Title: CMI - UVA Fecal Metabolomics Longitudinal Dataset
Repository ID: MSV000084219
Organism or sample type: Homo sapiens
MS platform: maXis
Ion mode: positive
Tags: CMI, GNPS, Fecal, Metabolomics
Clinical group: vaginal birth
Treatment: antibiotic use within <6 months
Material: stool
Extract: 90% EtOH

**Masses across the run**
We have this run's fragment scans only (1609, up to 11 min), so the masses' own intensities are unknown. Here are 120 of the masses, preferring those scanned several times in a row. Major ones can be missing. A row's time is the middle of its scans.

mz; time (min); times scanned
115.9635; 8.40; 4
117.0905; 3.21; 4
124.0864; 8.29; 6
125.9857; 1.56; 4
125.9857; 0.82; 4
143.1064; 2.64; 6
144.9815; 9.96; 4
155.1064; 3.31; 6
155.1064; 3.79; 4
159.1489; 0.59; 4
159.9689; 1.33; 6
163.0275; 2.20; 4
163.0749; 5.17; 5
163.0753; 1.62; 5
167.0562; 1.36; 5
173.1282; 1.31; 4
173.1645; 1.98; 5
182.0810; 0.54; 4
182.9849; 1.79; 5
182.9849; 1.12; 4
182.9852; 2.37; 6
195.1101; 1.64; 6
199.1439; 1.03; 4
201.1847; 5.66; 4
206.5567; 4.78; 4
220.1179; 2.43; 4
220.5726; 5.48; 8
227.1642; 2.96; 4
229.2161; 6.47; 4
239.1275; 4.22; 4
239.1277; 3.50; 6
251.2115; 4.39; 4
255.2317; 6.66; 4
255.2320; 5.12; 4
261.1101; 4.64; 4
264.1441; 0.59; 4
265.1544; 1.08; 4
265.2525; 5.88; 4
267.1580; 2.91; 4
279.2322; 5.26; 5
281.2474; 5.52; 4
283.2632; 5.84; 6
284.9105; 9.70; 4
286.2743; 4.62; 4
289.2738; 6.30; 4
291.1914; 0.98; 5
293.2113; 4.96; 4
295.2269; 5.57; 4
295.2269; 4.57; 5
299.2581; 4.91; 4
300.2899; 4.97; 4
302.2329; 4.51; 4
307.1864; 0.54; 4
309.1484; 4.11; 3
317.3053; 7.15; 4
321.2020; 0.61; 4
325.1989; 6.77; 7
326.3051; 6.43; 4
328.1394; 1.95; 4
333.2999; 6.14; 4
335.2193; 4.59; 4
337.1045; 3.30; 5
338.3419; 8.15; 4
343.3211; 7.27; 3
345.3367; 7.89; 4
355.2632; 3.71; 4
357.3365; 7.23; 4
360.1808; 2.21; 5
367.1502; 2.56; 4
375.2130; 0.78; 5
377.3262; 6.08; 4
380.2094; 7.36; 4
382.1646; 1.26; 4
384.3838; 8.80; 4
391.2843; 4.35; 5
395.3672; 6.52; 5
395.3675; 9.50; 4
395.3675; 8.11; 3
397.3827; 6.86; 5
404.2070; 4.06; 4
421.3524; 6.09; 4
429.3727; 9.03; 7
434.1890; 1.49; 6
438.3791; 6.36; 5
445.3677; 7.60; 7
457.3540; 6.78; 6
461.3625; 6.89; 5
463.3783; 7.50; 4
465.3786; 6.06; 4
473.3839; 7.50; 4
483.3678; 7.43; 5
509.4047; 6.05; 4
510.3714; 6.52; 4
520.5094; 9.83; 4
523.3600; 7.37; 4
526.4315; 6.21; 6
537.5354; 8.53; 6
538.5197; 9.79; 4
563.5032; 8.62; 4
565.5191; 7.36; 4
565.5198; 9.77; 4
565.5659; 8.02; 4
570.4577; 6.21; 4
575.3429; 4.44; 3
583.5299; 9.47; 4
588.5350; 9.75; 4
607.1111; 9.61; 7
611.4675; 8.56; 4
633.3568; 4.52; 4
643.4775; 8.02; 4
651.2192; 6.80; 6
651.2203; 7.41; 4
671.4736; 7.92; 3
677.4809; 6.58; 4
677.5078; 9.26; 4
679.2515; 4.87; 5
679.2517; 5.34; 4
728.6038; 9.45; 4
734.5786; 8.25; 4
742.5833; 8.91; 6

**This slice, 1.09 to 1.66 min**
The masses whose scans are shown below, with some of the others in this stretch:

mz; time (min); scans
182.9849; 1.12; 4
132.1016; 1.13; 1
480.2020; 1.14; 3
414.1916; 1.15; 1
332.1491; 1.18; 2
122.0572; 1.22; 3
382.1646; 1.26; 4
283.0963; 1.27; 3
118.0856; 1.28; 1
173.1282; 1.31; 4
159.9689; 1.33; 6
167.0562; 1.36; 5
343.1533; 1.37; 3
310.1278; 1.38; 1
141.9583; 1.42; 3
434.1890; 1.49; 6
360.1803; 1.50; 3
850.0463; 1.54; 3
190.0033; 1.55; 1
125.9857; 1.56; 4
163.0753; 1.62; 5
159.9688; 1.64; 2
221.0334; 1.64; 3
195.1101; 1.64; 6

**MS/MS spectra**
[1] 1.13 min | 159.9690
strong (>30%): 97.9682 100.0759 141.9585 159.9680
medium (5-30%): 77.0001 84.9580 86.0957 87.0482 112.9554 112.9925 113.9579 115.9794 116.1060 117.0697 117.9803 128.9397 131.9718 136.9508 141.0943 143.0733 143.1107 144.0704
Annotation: Likely inorganic or metal-containing ion. A better scan would help confirm this. Estimated probability 0.77.

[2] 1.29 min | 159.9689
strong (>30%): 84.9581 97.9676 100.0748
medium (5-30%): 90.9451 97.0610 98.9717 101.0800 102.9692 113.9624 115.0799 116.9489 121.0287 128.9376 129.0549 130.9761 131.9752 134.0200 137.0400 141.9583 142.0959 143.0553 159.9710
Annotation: Likely inorganic or metal-containing ion. Estimated probability 0.80.

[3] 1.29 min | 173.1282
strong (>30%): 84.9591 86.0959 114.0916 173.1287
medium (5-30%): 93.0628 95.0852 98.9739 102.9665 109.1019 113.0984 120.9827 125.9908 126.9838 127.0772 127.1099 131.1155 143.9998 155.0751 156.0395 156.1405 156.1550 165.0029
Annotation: Ion C8H17N2O2+, likely [M+H]+ of C8H16N2O2; structure open.

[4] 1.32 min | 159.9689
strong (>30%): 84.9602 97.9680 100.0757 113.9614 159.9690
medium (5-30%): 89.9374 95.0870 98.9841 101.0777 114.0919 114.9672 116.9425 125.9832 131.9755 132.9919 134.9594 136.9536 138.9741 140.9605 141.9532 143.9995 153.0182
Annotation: Likely inorganic or metal-containing ion. Estimated probability 0.80.

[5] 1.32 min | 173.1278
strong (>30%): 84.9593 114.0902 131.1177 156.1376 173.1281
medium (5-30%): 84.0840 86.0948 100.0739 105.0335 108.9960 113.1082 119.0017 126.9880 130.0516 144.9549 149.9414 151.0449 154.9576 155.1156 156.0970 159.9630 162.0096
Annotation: Precursor loses H2O to 155.1156, C2H2O to 131.1177. Tentative composition C8H17N2O2+. A better scan would help confirm this.

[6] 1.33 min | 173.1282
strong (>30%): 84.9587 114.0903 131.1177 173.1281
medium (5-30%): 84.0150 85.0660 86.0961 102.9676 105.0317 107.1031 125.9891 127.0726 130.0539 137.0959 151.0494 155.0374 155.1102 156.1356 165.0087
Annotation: Precursor loses C2H2O to 131.1177. Tentative composition C8H17N2O2+. A better scan would help confirm this.

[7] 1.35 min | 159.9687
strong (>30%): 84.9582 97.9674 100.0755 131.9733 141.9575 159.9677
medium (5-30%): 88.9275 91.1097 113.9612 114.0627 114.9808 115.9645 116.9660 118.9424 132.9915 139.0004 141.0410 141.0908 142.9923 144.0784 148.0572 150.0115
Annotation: Likely inorganic or metal-containing ion. Estimated probability 0.80.

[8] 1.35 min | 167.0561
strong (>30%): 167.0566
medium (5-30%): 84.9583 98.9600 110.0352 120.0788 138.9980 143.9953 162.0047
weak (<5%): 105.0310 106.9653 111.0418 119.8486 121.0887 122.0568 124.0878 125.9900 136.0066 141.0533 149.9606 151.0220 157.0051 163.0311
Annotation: Tentative composition C6H7N4O2+. This spectrum alone may not be enough to confirm it.

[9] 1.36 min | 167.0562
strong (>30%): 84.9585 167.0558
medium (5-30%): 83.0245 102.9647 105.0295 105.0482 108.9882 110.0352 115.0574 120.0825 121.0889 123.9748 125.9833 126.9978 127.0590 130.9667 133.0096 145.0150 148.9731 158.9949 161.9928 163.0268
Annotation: Tentative composition C6H7N4O2+. This spectrum alone may not be enough to confirm it. Much of the strong signal is not assigned to this ion.

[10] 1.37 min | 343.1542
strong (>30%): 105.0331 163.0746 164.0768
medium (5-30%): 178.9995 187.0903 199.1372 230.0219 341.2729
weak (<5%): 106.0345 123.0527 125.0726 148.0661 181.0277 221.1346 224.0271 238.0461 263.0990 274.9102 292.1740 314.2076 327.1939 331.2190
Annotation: [M+H]+ of C20H22O5; a weak lead is Di(propylene glycol) dibenzoate, CC(COCC(C)OC(=O)c1ccccc1)OC(=O)c1ccccc1 or something close to it. A better scan would help confirm this. Estimated probability 0.69.
Chance of each structure for C20H22O5 [M+H]+: Di(propylene glycol) dibenzoate, CC(COCC(C)OC(=O)c1ccccc1)OC(=O)c1ccccc1, p=0.38 | 2-(2-benzoyloxypropoxy)propyl benzoate, CC(COC(=O)c1ccccc1)OCC(C)OC(=O)c1ccccc1, p=0.21 | 3-(3-benzoyloxypropoxy)propyl benzoate, O=C(OCCCOCCCOC(=O)c1ccccc1)c1ccccc1, p=0.09 | 3-(2-benzoyloxypropoxy)propyl benzoate, CC(COCCCOC(=O)c1ccccc1)OC(=O)c1ccccc1, p=0.04 | not listed, p=0.28

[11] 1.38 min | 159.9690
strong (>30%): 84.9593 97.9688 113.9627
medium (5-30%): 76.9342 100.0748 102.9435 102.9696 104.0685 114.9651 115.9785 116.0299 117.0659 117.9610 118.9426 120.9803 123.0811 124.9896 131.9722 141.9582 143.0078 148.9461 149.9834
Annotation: Likely inorganic or metal-containing ion. Estimated probability 0.65.

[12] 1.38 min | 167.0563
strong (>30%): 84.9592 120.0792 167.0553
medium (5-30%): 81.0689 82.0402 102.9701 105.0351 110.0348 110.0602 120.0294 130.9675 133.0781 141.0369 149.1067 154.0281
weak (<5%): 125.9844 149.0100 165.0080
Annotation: Tentative composition C6H7N4O2+.

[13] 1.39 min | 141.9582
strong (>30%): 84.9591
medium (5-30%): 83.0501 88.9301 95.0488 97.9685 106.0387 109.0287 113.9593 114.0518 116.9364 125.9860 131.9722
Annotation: Likely inorganic or metal-containing ion. Estimated probability 0.65.

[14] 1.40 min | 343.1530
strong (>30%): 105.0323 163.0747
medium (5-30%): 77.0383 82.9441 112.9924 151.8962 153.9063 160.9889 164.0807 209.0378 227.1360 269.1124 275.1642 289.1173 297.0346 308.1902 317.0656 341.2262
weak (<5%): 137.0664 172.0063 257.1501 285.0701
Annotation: [M+H]+ of C20H22O5; a weak lead is Di(propylene glycol) dibenzoate, CC(COCC(C)OC(=O)c1ccccc1)OC(=O)c1ccccc1 or something close to it. A better scan would help confirm this. Estimated probability 0.69.
Chance of each structure for C20H22O5 [M+H]+: Di(propylene glycol) dibenzoate, CC(COCC(C)OC(=O)c1ccccc1)OC(=O)c1ccccc1, p=0.39 | 2-(2-benzoyloxypropoxy)propyl benzoate, CC(COC(=O)c1ccccc1)OCC(C)OC(=O)c1ccccc1, p=0.14 | 3-(3-benzoyloxypropoxy)propyl benzoate, O=C(OCCCOCCCOC(=O)c1ccccc1)c1ccccc1, p=0.06 | not listed, p=0.41

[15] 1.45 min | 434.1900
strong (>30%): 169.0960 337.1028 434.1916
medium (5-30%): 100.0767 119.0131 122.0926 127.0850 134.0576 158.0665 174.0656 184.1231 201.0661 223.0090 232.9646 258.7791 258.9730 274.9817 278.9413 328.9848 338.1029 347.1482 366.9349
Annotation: No confident formula. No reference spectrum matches.

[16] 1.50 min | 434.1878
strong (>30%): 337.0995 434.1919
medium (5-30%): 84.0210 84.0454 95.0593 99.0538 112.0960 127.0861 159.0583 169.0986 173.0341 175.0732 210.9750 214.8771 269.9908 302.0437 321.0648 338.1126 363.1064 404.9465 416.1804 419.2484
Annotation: Fragments with one fitting formula: 127.0861 C6H11N2O+. No confident formula. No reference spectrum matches.

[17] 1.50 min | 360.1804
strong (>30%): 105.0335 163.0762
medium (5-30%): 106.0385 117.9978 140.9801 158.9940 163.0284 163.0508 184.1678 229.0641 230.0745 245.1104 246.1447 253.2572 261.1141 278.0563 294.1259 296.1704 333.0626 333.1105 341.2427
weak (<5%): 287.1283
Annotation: Ion C20H26NO5+, likely [M+H]+ of C20H25NO5; structure open.

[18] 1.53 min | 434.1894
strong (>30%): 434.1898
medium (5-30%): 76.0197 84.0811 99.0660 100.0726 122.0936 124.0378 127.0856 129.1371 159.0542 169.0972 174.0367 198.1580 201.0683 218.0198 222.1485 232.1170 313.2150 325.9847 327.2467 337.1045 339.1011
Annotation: [M+H]+ of C25H27N3O2S; best candidate, uncertain: Brexpiprazole, O=c1ccc2ccc(OCCCCN3CCN(c4cccc5sccc45)CC3)cc2[nH]1.

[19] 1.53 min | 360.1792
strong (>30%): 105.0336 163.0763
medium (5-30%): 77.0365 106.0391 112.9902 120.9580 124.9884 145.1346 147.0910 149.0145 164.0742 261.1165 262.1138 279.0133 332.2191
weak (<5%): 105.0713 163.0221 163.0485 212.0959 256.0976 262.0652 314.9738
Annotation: Tentative composition C20H26NO5+. A better scan would help confirm this.

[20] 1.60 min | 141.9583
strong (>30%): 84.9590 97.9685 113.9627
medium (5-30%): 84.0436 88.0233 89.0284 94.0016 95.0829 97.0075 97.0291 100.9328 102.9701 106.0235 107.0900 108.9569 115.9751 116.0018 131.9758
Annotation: Likely inorganic or metal-containing ion. Estimated probability 0.80.

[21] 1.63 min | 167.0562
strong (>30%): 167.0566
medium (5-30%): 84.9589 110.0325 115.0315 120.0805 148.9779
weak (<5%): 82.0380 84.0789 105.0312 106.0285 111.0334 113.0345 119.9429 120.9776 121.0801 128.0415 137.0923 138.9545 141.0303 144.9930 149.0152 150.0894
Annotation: Tentative composition C6H7N4O2+.

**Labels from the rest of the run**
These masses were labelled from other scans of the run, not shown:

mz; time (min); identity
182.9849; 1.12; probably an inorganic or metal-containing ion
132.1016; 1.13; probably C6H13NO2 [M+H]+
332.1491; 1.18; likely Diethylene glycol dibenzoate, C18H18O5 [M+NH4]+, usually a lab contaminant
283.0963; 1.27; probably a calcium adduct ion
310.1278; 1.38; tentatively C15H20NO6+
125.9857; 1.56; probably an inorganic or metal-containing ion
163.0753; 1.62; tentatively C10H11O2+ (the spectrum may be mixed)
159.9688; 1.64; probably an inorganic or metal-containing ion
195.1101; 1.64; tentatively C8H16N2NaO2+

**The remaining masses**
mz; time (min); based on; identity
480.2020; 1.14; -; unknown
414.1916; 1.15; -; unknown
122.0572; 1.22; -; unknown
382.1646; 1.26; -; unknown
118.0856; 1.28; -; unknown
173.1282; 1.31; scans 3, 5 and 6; probably C8H16N2O2 [M+H]+
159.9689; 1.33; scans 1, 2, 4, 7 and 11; probably an inorganic or metal-containing ion
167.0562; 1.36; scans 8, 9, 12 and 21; tentatively C6H7N4O2+
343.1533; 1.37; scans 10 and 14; tentatively Di(propylene glycol) dibenzoate or an isomer, C20H22O5 [M+H]+, usually a lab contaminant
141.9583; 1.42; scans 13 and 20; probably an inorganic or metal-containing ion
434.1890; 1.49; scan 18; tentatively Brexpiprazole, C25H27N3O2S [M+H]+
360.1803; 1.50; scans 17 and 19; probably C20H25NO5 [M+H]+
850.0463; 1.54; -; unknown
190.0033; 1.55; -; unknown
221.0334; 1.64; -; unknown